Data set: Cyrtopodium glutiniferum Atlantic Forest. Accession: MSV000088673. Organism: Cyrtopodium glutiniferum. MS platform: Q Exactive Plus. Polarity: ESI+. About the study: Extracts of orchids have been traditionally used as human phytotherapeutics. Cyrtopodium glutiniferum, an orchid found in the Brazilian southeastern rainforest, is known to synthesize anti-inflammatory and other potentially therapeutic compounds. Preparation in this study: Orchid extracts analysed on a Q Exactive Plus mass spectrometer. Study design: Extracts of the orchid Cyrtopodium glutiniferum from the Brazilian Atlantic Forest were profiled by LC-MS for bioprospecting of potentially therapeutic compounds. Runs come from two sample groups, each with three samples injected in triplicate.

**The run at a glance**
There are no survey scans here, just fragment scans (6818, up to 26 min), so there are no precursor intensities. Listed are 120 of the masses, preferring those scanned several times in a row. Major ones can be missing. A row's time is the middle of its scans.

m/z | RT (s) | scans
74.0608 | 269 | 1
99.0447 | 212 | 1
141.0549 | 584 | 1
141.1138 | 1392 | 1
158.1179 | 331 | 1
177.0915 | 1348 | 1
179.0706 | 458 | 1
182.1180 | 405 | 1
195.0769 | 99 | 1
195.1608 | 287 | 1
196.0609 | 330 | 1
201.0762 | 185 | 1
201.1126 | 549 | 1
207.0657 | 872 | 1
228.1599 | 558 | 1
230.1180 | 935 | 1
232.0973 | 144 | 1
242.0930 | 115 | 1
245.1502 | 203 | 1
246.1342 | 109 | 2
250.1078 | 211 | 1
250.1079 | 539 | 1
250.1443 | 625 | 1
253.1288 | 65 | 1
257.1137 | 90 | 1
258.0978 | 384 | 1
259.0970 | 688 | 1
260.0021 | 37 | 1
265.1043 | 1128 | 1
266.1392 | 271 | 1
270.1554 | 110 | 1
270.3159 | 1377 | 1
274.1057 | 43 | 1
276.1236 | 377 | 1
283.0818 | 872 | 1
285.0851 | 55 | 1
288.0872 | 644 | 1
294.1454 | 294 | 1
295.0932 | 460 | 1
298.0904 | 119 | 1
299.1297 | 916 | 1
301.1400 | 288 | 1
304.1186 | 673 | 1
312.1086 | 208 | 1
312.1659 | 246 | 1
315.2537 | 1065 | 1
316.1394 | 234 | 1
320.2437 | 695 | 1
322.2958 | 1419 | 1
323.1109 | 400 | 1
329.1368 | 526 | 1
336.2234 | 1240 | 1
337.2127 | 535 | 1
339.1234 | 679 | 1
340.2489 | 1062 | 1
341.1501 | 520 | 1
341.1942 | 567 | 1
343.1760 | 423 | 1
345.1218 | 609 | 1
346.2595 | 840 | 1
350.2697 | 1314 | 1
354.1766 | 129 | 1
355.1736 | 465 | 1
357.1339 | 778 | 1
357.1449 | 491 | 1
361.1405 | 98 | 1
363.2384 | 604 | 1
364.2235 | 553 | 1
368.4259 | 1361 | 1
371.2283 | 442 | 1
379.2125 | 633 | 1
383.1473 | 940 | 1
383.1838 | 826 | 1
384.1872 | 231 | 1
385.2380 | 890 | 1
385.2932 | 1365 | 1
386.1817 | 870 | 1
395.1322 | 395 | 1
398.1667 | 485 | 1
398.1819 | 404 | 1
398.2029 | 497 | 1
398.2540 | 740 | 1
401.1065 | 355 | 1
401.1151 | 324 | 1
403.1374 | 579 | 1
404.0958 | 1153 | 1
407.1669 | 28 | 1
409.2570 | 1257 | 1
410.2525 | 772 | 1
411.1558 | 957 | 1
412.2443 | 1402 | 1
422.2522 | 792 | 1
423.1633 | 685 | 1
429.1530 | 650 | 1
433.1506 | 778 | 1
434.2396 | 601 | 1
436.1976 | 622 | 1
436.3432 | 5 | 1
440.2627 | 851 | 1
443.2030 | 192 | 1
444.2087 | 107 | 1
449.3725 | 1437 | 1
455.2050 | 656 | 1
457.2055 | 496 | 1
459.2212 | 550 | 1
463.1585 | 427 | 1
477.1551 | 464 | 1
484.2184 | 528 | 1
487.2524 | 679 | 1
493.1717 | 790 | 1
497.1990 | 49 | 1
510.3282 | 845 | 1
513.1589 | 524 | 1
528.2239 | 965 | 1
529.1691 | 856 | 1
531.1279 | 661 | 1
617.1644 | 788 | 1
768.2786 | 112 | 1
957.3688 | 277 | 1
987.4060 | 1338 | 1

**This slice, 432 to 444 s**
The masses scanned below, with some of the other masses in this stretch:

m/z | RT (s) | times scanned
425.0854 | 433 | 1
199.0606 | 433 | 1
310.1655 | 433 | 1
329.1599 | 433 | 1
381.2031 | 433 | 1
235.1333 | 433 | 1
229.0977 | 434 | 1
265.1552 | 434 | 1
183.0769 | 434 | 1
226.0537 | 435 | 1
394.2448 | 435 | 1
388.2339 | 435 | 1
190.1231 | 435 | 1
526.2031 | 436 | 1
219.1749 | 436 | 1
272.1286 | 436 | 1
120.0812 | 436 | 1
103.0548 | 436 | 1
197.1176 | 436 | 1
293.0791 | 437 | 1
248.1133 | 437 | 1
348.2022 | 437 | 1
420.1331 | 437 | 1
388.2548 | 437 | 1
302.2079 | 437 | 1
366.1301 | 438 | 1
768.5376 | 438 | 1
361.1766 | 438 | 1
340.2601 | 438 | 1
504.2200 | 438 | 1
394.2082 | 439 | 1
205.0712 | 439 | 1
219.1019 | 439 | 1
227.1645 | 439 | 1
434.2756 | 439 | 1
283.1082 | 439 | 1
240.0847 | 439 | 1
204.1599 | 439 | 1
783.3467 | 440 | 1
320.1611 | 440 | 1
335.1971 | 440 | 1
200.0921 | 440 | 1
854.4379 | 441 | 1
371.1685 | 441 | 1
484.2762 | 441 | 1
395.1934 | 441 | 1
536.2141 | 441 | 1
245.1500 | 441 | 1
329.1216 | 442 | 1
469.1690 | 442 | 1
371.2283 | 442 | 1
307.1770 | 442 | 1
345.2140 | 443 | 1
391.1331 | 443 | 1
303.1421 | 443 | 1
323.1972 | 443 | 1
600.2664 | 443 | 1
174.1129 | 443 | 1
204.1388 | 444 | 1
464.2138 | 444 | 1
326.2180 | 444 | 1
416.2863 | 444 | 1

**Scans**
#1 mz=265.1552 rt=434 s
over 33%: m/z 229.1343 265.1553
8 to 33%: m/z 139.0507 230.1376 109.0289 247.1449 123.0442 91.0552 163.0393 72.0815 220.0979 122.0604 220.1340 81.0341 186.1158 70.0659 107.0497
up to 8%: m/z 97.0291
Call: The ion is C14H21N2O3+.
Peak assignments:
  m/z 70.0659 C4H8N+ loss of C10H13NO3
  m/z 72.0815 C4H10N+ loss of C10H11NO3
  m/z 81.0341 C5H5O+ loss of C9H16N2O2
  m/z 91.0552 C7H7+ loss of C7H14N2O3
  m/z 97.0291 C5H5O2+ loss of C9H16N2O
  m/z 107.0497 C7H7O+ loss of C7H14N2O2
  m/z 109.0289 C6H5O2+ loss of C8H16N2O
  m/z 122.0604 C7H8NO+ loss of C7H13NO2
  m/z 123.0442 C7H7O2+ loss of C7H14N2O
  m/z 139.0507 C6H7N2O2+ loss of C8H14O
  m/z 163.0393 C9H7O3+ loss of C5H14N2
  m/z 220.0979 C12H14NO3+ loss of C2H7N
  m/z 220.1340 C13H18NO2+ loss of CH3NO
  m/z 229.1343 C14H17N2O+ loss of 2 H2O
  m/z 247.1449 C14H19N2O2+ loss of H2O
  m/z 265.1553 precursor

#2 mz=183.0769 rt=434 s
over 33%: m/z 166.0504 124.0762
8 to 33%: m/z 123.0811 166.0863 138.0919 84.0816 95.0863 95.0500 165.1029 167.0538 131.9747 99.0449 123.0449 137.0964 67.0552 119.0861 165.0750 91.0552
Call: Tentative composition C8H11N2O3+.
Peak assignments:
  m/z 67.0552 C5H7+ loss of C3H4N2O3
  m/z 84.0816 C5H10N+ loss of C3HNO3
  m/z 91.0552 C7H7+ loss of CH4N2O3
  m/z 95.0500 C6H7O+ loss of C2H4N2O2
  m/z 95.0863 C7H11+ loss of CN2O3
  m/z 99.0449 C5H7O2+ loss of C3H4N2O
  m/z 123.0449 C7H7O2+ loss of CH4N2O
  m/z 124.0762 C7H10NO+ loss of CHNO2
  m/z 166.0504 C8H8NO3+ loss of NH3

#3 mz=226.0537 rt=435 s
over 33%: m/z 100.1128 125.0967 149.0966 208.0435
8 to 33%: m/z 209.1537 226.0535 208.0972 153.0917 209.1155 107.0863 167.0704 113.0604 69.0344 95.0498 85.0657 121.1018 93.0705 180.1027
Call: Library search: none. No confident formula. Precursor loses H2O to 208.0435. Small ions: 113.0604 C6H9O2+, 107.0863 C8H11+, 95.0498 C6H7O+, 93.0705 C7H9+, 85.0657 C5H9O+.

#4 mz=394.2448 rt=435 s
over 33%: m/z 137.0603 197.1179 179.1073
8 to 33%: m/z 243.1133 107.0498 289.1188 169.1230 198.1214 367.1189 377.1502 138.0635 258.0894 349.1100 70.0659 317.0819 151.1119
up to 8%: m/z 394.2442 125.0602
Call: Tentative composition C18H36NO8+. This ion alone may not settle the call.
Peak assignments:
  m/z 70.0659 C4H8N+
  m/z 107.0498 C7H7O+
  m/z 125.0602 C7H9O2+
  m/z 137.0603 C8H9O2+
  m/z 151.1119 C10H15O+
  m/z 169.1230 C10H17O2+
  m/z 179.1073 C11H15O2+
  m/z 197.1179 C11H17O3+
  m/z 394.2442 precursor

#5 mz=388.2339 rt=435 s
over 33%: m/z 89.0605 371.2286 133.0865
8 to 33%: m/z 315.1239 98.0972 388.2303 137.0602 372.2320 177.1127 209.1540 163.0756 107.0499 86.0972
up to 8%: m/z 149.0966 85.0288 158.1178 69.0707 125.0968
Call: Tentative composition C19H34NO7+. The call may need more than this one scan.
Peak assignments:
  m/z 69.0707 C5H9+
  m/z 85.0288 C4H5O2+
  m/z 89.0605 C4H9O2+
  m/z 107.0499 C7H7O+
  m/z 125.0968 C8H13O+
  m/z 133.0865 C6H13O3+
  m/z 137.0602 C8H9O2+
  m/z 149.0966 C10H13O+
  m/z 158.1178 C8H16NO2+
  m/z 163.0756 C10H11O2+
  m/z 177.1127 C8H17O4+
  m/z 209.1540 C13H21O2+ loss of C6H13NO5

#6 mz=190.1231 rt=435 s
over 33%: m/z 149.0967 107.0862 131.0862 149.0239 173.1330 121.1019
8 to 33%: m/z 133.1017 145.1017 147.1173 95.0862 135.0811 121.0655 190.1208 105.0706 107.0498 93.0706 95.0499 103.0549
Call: Tentative composition C12H16NO+.
Peak assignments:
  m/z 93.0706 C7H9+ loss of C5H7NO
  m/z 95.0499 C6H7O+ loss of C6H9N
  m/z 95.0862 C7H11+ loss of C5H5NO
  m/z 103.0549 C8H7+ loss of C4H9NO
  m/z 105.0706 C8H9+ loss of C4H7NO
  m/z 107.0498 C7H7O+ loss of C5H9N
  m/z 107.0862 C8H11+ loss of C4H5NO
  m/z 121.0655 C8H9O+ loss of C4H7N
  m/z 121.1019 C9H13+ loss of C3H3NO
  m/z 131.0862 C10H11+ loss of C2H5NO
  m/z 133.1017 C10H13+ loss of C2H3NO
  m/z 135.0811 C9H11O+ loss of C3H5N
  m/z 145.1017 C11H13+ loss of CH3NO
  m/z 147.1173 C11H15+ loss of HNCO
  m/z 149.0967 C10H13O+ loss of C2H3N

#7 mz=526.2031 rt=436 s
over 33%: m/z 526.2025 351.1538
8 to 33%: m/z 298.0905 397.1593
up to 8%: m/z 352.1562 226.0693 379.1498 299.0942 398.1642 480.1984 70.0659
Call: Tentative composition C21H33N3NaO11+.
Peak assignments:
  m/z 70.0659 C4H8N+
  m/z 226.0693 C8H13NNaO5+
  m/z 351.1538 C15H24N2NaO6+ loss of C6H9NO5
  m/z 379.1498 C16H24N2NaO7+ loss of C5H9NO4
  m/z 397.1593 C16H26N2NaO8+ loss of C5H7NO3
  m/z 480.1984 C20H31N3NaO9+ loss of CH2O2
  m/z 526.2025 precursor

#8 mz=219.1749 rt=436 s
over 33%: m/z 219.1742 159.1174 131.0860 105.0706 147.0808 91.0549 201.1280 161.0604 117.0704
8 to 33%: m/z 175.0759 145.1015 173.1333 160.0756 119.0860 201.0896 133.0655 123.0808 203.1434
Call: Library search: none. No confident formula. Precursor loses C2H6O to 173.1333. Small ions: 173.1333 C13H17+, 159.1174 C12H15+, 147.0808 C10H11O+, 145.1015 C11H13+, 131.0860 C10H11+, 123.0808 C8H11O+, 119.0860 C9H11+, 117.0704 C9H9+, 105.0706 C8H9+, 91.0549 C7H7+. Often a marker: 91.0549 (benzyl or tropylium); isomers are possible.

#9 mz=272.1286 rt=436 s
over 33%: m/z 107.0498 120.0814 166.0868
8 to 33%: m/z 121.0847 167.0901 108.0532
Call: Level 2: C16H17NO3 | [M+H]+ | O=C(O)C(Cc1ccccc1)NCc1ccccc1O.
Peak assignments:
  m/z 107.0498 C7H7O+ loss of C9H11NO2
  m/z 120.0814 C8H10N+ phenylalanine immonium
  m/z 166.0868 C9H12NO2+ loss of C7H6O

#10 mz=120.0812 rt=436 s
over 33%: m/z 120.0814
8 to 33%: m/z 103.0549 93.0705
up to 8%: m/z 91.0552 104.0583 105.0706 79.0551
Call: The ion is C8H10N+.
Peak assignments:
  m/z 79.0551 C6H7+ loss of C2H3N
  m/z 91.0552 C7H7+ loss of CH3N
  m/z 93.0705 C7H9+ loss of HCN
  m/z 103.0549 C8H7+ loss of NH3
  m/z 120.0814 precursor

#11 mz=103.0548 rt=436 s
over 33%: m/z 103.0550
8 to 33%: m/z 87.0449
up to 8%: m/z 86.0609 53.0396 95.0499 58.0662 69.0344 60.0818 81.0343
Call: The ion is C8H7+. May be an in-source fragment.

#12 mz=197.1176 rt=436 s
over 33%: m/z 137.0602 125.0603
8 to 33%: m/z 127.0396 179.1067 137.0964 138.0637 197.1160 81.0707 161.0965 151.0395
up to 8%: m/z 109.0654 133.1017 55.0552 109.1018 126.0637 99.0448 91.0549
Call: The ion is C11H17O3+.
Peak assignments:
  m/z 55.0552 C4H7+ loss of C7H10O3
  m/z 81.0707 C6H9+ loss of C5H8O3
  m/z 91.0549 C7H7+ loss of C4H10O3
  m/z 99.0448 C5H7O2+ loss of C6H10O
  m/z 109.0654 C7H9O+ loss of C4H8O2
  m/z 109.1018 C8H13+ loss of C3H4O3
  m/z 125.0603 C7H9O2+ loss of C4H8O
  m/z 127.0396 C6H7O3+ loss of C5H10
  m/z 133.1017 C10H13+ loss of CH2O2 + H2O
  m/z 137.0602 C8H9O2+ loss of C3H8O
  m/z 137.0964 C9H13O+ loss of C2H4O2
  m/z 161.0965 C11H13O+ loss of 2 H2O
  m/z 179.1067 C11H15O2+ loss of H2O
  m/z 197.1160 precursor

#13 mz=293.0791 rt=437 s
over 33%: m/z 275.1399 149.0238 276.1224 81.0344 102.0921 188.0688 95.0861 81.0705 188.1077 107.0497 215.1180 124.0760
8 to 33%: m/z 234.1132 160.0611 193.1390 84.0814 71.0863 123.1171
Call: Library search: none. No confident formula. Small ions: 160.0611 C6H10NO4+, 149.0238 C8H5O3+, 124.0760 C7H10NO+, 123.1171 C9H15+, 107.0497 C7H7O+, 102.0921 C5H12NO+, 95.0861 C7H11+, 84.0814 C5H10N+, 81.0705 C6H9+, 81.0344 C5H5O+, 71.0863 C5H11+. Often a marker: 149.0238 (phthalate), 84.0814 (lysine or pipecolate immonium); isomers are possible.

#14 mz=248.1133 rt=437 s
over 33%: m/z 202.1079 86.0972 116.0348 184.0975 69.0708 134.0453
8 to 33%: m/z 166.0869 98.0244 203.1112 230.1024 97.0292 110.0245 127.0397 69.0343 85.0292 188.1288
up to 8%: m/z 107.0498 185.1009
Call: C10H18NO6+; most likely C10H17NO6 as [M+H]+. No structure assigned. Class: Carboxylic acids and derivatives.
Peak assignments:
  m/z 69.0343 C4H5O+ loss of C6H13NO5
  m/z 69.0708 C5H9+ loss of C5H9NO6
  m/z 85.0292 C4H5O2+ loss of C6H13NO4
  m/z 86.0972 C5H12N+ loss of C5H6O6
  m/z 97.0292 C5H5O2+ loss of C5H13NO4
  m/z 98.0244 C4H4NO2+ loss of C6H14O4
  m/z 107.0498 C7H7O+
  m/z 110.0245 C5H4NO2+
  m/z 116.0348 C4H6NO3+ loss of C6H12O3
  m/z 127.0397 C6H7O3+ loss of C4H11NO3
  m/z 134.0453 C4H8NO4+ loss of C6H10O2
  m/z 166.0869 C9H12NO2+
  m/z 184.0975 C9H14NO3+ loss of CH2O2 + H2O
  m/z 202.1079 C9H16NO4+ loss of CH2O2
Candidates for C10H17NO6 [M+H]+, with the chance of each:
  CCC(C)C(NC(=O)C(O)CC(=O)O)C(=O)O (in silico): 0.16
  CCC(C)C(NC(=O)CC(O)C(=O)O)C(=O)O: 0.05
  none of these: 0.79

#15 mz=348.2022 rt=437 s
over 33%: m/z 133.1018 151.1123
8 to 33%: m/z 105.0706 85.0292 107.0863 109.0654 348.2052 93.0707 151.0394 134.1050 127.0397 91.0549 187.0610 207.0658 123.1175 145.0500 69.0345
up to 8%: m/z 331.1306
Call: C16H30NO7+; most likely C16H26O7 as [M+NH4]+. No structure assigned. Class: Prenol lipids.
Peak assignments:
  m/z 69.0345 C4H5O+
  m/z 85.0292 C4H5O2+
  m/z 91.0549 C7H7+
  m/z 93.0707 C7H9+
  m/z 105.0706 C8H9+
  m/z 107.0863 C8H11+
  m/z 109.0654 C7H9O+
  m/z 123.1175 C9H15+
  m/z 127.0397 C6H7O3+
  m/z 133.1018 C10H13+
  m/z 145.0500 C6H9O4+
  m/z 151.0394 C8H7O3+
  m/z 151.1123 C10H15O+ loss of C6H15NO6
  m/z 187.0610 C8H11O5+ loss of C8H19NO2
  m/z 348.2052 precursor

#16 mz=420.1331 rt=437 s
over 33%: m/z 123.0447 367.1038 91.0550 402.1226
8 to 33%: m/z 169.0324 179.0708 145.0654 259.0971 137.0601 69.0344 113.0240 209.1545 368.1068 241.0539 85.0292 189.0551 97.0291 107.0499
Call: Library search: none. No confident formula. Small ions: 123.0447 C7H7O2+, 113.0240 C5H5O3+, 107.0499 C7H7O+, 97.0291 C5H5O2+, 91.0550 C7H7+, 85.0292 C4H5O2+. Often a marker: 91.0550 (benzyl or tropylium); isomers are possible.

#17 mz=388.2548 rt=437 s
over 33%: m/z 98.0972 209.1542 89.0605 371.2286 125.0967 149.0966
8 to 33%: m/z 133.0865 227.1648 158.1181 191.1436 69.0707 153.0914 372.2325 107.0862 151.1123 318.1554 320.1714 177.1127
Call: Tentative composition C16H38NO9+.
Peak assignments:
  m/z 69.0707 C5H9+
  m/z 89.0605 C4H9O2+
  m/z 107.0862 C8H11+
  m/z 125.0967 C8H13O+
  m/z 133.0865 C6H13O3+
  m/z 149.0966 C10H13O+
  m/z 151.1123 C10H15O+
  m/z 153.0914 C9H13O2+
  m/z 158.1181 C8H16NO2+
  m/z 177.1127 C8H17O4+
  m/z 191.1436 C13H19O+
  m/z 209.1542 C13H21O2+
  m/z 227.1648 C13H23O3+
  m/z 371.2286 C16H35O9+ loss of NH3

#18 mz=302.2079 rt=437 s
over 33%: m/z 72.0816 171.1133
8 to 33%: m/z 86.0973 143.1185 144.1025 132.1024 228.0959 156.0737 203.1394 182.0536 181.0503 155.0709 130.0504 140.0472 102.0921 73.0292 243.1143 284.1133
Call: C14H28N3O4+; most likely C14H27N3O4 as [M+H]+. No structure assigned. This scan alone may not settle the call.
Peak assignments:
  m/z 72.0816 C4H10N+
  m/z 73.0292 C3H5O2+
  m/z 86.0973 C5H12N+
  m/z 102.0921 C5H12NO+
  m/z 130.0504 C5H8NO3+ loss of C9H20N2O
  m/z 132.1024 C6H14NO2+ loss of C8H14N2O2
  m/z 143.1185 C7H15N2O+ loss of C7H13NO3
  m/z 144.1025 C7H14NO2+ loss of C7H14N2O2
  m/z 155.0709 C8H11O3+ loss of C6H17N3O
  m/z 171.1133 C8H15N2O2+ loss of C6H13NO2
  m/z 203.1394 C9H19N2O3+ loss of C5H9NO

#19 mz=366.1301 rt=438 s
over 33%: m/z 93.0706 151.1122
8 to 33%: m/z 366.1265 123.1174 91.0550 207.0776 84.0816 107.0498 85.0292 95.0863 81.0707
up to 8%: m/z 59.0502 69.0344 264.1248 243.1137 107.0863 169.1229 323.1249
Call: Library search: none. Tentative formulas, best first: C16H20N3O7+ 0.67. If right, neutral C16H19N3O7, [M+H]+. Under C16H20N3O7+: assigned product ions: 323.1249 C15H19N2O6+, 264.1248 C14H18NO4+, 243.1137 C14H15N2O2+, 207.0776 C10H11N2O3+, 169.1229 C10H17O2+, 151.1122 C10H15O+, 123.1174 C9H15+, 107.0863 C8H11+, 107.0498 C7H7O+, 95.0863 C7H11+, 93.0706 C7H9+, 91.0550 C7H7+, 85.0292 C4H5O2+, 84.0816 C5H10N+, 81.0707 C6H9+, 69.0344 C4H5O+, 59.0502 C3H7O+.

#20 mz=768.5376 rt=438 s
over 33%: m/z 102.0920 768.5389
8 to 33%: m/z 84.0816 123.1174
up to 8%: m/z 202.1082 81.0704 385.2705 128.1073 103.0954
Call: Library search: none. No confident formula. Small ions: 128.1073 C7H14NO+, 123.1174 C9H15+, 102.0920 C5H12NO+, 84.0816 C5H10N+, 81.0704 C6H9+. Often a marker: 84.0816 (lysine or pipecolate immonium); isomers are possible.

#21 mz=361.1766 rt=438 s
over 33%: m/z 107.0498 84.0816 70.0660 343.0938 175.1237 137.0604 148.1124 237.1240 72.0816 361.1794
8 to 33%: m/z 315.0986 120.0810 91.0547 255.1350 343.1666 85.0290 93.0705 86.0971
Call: The ion is C19H25N2O5+. This ion alone may not settle the call.
Peak assignments:
  m/z 70.0660 C4H8N+
  m/z 72.0816 C4H10N+
  m/z 84.0816 C5H10N+
  m/z 85.0290 C4H5O2+
  m/z 86.0971 C5H12N+
  m/z 91.0547 C7H7+
  m/z 93.0705 C7H9+
  m/z 107.0498 C7H7O+
  m/z 120.0810 C8H10N+
  m/z 137.0604 C8H9O2+
  m/z 148.1124 C10H14N+
  m/z 175.1237 C11H15N2+ loss of C8H10O5
  m/z 237.1240 C12H17N2O3+ loss of C7H8O2
  m/z 255.1350 C12H19N2O4+ loss of C7H6O
  m/z 343.1666 C19H23N2O4+ loss of H2O
  m/z 361.1794 precursor

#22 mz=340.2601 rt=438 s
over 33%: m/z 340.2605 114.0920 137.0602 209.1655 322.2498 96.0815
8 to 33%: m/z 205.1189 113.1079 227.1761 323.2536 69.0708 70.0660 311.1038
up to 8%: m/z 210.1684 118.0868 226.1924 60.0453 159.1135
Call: [M+H]+ of C18H33N3O3; a weak lead is O=C1CCCCCNC(=O)CCCCCNC(=O)CCCCCN1 or something close to it.
Peak assignments:
  m/z 60.0453 C2H6NO+
  m/z 69.0708 C5H9+
  m/z 70.0660 C4H8N+
  m/z 96.0815 C6H10N+
  m/z 113.1079 C6H13N2+
  m/z 114.0920 C6H12NO+
  m/z 118.0868 C5H12NO2+
  m/z 137.0602 C8H9O2+
  m/z 159.1135 C7H15N2O2+ loss of C11H19NO
  m/z 209.1655 C12H21N2O+ loss of C6H13NO2
  m/z 226.1924 C12H24N3O+ loss of C6H10O2
  m/z 227.1761 C12H23N2O2+ loss of C6H11NO
  m/z 322.2498 C18H32N3O2+ loss of H2O
  m/z 340.2605 precursor
Candidates for C18H33N3O3 [M+H]+, with the chance of each:
  O=C1CCCCCNC(=O)CCCCCNC(=O)CCCCCN1: 0.42
  none of these: 0.58

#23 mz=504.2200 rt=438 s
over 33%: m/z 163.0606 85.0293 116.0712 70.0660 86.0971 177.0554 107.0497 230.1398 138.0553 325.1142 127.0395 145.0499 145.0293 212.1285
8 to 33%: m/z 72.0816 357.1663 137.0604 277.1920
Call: C21H34N3O11+; most likely C21H33N3O11 as [M+H]+. No structure assigned. Class: Carboxylic acids and derivatives. This scan alone may not settle the call.
Peak assignments:
  m/z 70.0660 C4H8N+
  m/z 72.0816 C4H10N+
  m/z 85.0293 C4H5O2+
  m/z 86.0971 C5H12N+
  m/z 107.0497 C7H7O+
  m/z 116.0712 C5H10NO2+
  m/z 127.0395 C6H7O3+
  m/z 137.0604 C8H9O2+
  m/z 138.0553 C7H8NO2+
  m/z 145.0293 C9H5O2+
  m/z 145.0499 C6H9O4+
  m/z 163.0606 C6H11O5+
  m/z 177.0554 C10H9O3+
  m/z 212.1285 C11H18NO3+
  m/z 230.1398 C11H20NO4+
  m/z 277.1920 C16H25N2O2+
  m/z 325.1142 C12H21O10+ loss of C9H13N3O
Candidates for C21H33N3O11 [M+H]+, with the chance of each:
  CC(=O)NC1C2OCC(O2)C(O)C1OC(C)C(=O)NC(C(=O)NC(CCC(=O)O)C(=O)O)C(C)C (in silico): 0.11
  none of these: 0.89

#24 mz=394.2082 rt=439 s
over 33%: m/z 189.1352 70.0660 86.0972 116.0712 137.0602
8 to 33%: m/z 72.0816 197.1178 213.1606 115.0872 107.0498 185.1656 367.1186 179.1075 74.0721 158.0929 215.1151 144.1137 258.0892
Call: Tentative composition C17H32NO9+. This scan alone may not settle the call.
Peak assignments:
  m/z 107.0498 C7H7O+
  m/z 137.0602 C8H9O2+
  m/z 179.1075 C11H15O2+
  m/z 197.1178 C11H17O3+ loss of C6H15NO6

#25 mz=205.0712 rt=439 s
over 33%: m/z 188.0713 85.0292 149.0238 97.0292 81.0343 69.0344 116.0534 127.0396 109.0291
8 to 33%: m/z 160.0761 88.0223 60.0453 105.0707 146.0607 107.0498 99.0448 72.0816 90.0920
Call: The ion is C8H13O6+.

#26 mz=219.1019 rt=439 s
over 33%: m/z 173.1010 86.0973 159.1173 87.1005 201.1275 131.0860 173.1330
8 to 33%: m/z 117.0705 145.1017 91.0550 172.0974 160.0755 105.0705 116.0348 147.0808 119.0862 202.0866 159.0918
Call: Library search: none. No confident formula. Precursor loses C2H2O3 to 145.1017. Small ions: 159.1173 C12H15+, 147.0808 C10H11O+, 145.1017 C11H13+, 131.0860 C10H11+, 119.0862 C9H11+, 117.0705 C9H9+, 105.0705 C8H9+, 91.0550 C7H7+, 86.0973 C5H12N+. Often a marker: 91.0550 (benzyl or tropylium), 86.0973 (leucine or isoleucine immonium); isomers are possible.

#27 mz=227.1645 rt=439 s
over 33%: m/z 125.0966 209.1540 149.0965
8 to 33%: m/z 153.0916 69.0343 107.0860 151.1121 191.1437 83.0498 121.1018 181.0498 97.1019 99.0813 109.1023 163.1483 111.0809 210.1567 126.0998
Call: The ion is C13H23O3+.
Peak assignments:
  m/z 69.0343 C4H5O+ loss of C9H18O2
  m/z 83.0498 C5H7O+ loss of C8H16O2
  m/z 97.1019 C7H13+ loss of C6H10O3
  m/z 99.0813 C6H11O+ loss of C7H12O2
  m/z 107.0860 C8H11+ loss of C5H12O3
  m/z 109.1023 C8H13+ loss of C5H10O3
  m/z 111.0809 C7H11O+ loss of C6H12O2
  m/z 121.1018 C9H13+ loss of C4H10O3
  m/z 125.0966 C8H13O+ loss of C5H10O2
  m/z 149.0965 C10H13O+
  m/z 151.1121 C10H15O+ loss of C3H8O2
  m/z 153.0916 C9H13O2+ loss of C4H10O
  m/z 163.1483 C12H19+ loss of CH2O2 + H2O
  m/z 191.1437 C13H19O+ loss of 2 H2O
  m/z 209.1540 C13H21O2+ loss of H2O

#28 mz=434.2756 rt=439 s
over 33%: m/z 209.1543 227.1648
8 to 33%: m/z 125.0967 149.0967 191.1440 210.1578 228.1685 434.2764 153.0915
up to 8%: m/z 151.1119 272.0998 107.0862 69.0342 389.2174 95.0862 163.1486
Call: C21H40NO8+; most likely C21H36O8 as [M+NH4]+. No structure assigned.
Peak assignments:
  m/z 69.0342 C4H5O+
  m/z 95.0862 C7H11+
  m/z 107.0862 C8H11+
  m/z 125.0967 C8H13O+
  m/z 149.0967 C10H13O+
  m/z 151.1119 C10H15O+
  m/z 153.0915 C9H13O2+
  m/z 163.1486 C12H19+
  m/z 191.1440 C13H19O+
  m/z 209.1543 C13H21O2+
  m/z 227.1648 C13H23O3+
  m/z 434.2764 precursor

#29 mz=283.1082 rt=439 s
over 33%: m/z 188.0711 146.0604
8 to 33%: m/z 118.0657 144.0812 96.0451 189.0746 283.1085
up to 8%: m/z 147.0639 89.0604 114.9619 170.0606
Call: The ion is C16H15N2O3+.
Peak assignments:
  m/z 96.0451 C5H6NO+ loss of C11H9NO2
  m/z 118.0657 C8H8N+ loss of C8H7NO3
  m/z 144.0812 C10H10N+ loss of C6H5NO3
  m/z 146.0604 C9H8NO+ loss of C7H7NO2
  m/z 170.0606 C11H8NO+ loss of C5H7NO2
  m/z 188.0711 C11H10NO2+ loss of C5H5NO
  m/z 283.1085 precursor
Candidates for C16H15N2O3 [M]+, with the chance of each:
  O=C(O)C(Cc1c[nH]c2ccccc12)[n+]1cccc(O)c1 (in silico): 0.23
  none of these: 0.77

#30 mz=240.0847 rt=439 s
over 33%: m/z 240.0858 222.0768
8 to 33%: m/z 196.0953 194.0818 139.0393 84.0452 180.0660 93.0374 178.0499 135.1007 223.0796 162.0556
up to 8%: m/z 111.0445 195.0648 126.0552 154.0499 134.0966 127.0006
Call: The ion is C9H15NNaO5+. This ion alone may not settle the call.

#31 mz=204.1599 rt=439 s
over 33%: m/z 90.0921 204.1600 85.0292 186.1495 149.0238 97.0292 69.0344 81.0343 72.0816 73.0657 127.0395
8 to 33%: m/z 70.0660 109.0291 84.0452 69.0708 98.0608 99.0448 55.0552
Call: The ion is C10H22NO3+.
Peak assignments:
  m/z 55.0552 C4H7+ loss of C6H15NO3
  m/z 69.0344 C4H5O+
  m/z 69.0708 C5H9+ loss of C5H13NO3
  m/z 70.0660 C4H8N+ loss of C6H14O3
  m/z 72.0816 C4H10N+ loss of C6H12O3
  m/z 73.0657 C4H9O+ loss of C6H13NO2
  m/z 81.0343 C5H5O+
  m/z 84.0452 C4H6NO+
  m/z 85.0292 C4H5O2+
  m/z 90.0921 C4H12NO+ loss of C6H10O2
  m/z 97.0292 C5H5O2+
  m/z 98.0608 C5H8NO+
  m/z 99.0448 C5H7O2+
  m/z 186.1495 C10H20NO2+ loss of H2O
  m/z 204.1600 precursor

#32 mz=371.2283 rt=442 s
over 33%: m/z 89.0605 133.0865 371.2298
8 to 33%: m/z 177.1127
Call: [M+H]+ of C16H34O9: Octaethylene glycol, OCCOCCOCCOCCOCCOCCOCCOCCO. Class: Organooxygen compounds.
Peak assignments:
  m/z 89.0605 C4H9O2+
  m/z 133.0865 C6H13O3+
  m/z 177.1127 C8H17O4+ loss of C8H18O5
  m/z 371.2298 precursor
Candidates for C16H34O9 [M+H]+, with the chance of each:
  Octaethylene glycol, OCCOCCOCCOCCOCCOCCOCCOCCO: 0.92
  none of these: 0.08

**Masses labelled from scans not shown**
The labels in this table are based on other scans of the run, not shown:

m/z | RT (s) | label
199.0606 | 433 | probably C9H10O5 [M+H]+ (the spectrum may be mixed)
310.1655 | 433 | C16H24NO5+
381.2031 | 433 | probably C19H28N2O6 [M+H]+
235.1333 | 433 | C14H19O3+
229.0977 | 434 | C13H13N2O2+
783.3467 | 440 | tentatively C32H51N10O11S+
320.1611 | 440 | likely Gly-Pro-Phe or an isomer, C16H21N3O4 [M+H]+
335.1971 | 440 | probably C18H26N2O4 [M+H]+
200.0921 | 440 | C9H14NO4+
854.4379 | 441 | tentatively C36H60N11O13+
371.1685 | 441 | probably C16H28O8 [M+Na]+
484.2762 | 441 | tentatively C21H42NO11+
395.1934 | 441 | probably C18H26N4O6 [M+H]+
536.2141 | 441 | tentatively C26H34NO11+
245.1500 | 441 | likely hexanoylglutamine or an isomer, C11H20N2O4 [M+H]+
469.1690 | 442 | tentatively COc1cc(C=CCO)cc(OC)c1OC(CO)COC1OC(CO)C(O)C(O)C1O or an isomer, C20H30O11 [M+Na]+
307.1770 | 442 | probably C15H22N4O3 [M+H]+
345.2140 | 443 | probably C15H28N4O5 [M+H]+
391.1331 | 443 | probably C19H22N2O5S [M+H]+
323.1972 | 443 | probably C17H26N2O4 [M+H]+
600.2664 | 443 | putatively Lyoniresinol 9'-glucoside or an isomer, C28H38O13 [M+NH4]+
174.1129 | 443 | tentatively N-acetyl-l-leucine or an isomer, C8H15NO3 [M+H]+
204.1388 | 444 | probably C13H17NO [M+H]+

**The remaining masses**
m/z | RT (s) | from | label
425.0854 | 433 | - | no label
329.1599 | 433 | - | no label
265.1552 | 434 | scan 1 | C14H21N2O3+
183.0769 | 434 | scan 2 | tentatively C8H11N2O3+
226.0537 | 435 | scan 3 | no label
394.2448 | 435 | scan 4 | tentatively C18H36NO8+
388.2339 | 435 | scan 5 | tentatively C19H34NO7+
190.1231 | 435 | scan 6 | tentatively C12H16NO+
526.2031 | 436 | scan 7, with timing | probably [M+Na]+ of the molecule that gives 504.2200 (C21H33N3O11)
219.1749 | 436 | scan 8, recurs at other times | no label (perhaps background, or a peak's tail)
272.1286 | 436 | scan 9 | putatively O=C(O)C(Cc1ccccc1)NCc1ccccc1O, C16H17NO3 [M+H]+
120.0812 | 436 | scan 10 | C8H10N+
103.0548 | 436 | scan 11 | probably C8H7+
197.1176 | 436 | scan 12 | C11H17O3+
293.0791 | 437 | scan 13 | no label
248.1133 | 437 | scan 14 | probably C10H17NO6 [M+H]+
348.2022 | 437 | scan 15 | probably C16H26O7 [M+NH4]+
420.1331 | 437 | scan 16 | no label
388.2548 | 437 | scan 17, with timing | probably [M+NH4]+ of the molecule that gives 371.2283 (Octaethylene glycol), usually a lab contaminant
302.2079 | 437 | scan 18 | probably C14H27N3O4 [M+H]+
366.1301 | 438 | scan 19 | no label
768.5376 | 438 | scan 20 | no label
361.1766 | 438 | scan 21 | probably C19H25N2O5+
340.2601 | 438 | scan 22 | tentatively O=C1CCCCCNC(=O)CCCCCNC(=O)CCCCCN1 or an isomer, C18H33N3O3 [M+H]+, usually a lab contaminant
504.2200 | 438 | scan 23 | probably C21H33N3O11 [M+H]+
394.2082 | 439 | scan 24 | tentatively C17H32NO9+
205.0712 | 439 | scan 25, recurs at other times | probably C8H13O6+ (perhaps background, or a peak's tail)
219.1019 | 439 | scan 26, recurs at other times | no label (perhaps background, or a peak's tail)
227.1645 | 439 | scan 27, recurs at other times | C13H23O3+ (perhaps background, or a peak's tail)
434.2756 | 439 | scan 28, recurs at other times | probably C21H36O8 [M+NH4]+ (perhaps background, or a peak's tail)
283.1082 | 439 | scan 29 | C16H15N2O3+
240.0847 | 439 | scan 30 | probably C9H15NNaO5+
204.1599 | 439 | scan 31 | C10H22NO3+
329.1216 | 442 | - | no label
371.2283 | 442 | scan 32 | Octaethylene glycol, C16H34O9 [M+H]+, usually a lab contaminant
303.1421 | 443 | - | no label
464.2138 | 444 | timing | probably [M+NH4]+ of the molecule that gives 469.1690 (C20H30O11)
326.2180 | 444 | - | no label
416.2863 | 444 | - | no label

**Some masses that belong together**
- At 438 s, 2 masses probably come from one molecule, C21H33N3O11: 504.2200 [M+H]+ and 526.2031 [M+Na]+.
- At 442 s, 2 masses probably come from one molecule, tentatively COc1cc(C=CCO)cc(OC)c1OC(CO)COC1OC(CO)C(O)C(O)C1O or an isomer (C20H30O11): 469.1690 [M+Na]+ and 464.2138 [M+NH4]+.
- At 442 s, 2 masses probably come from one molecule, Octaethylene glycol (C16H34O9), usually a lab contaminant: 371.2283 [M+H]+ and 388.2548 [M+NH4]+.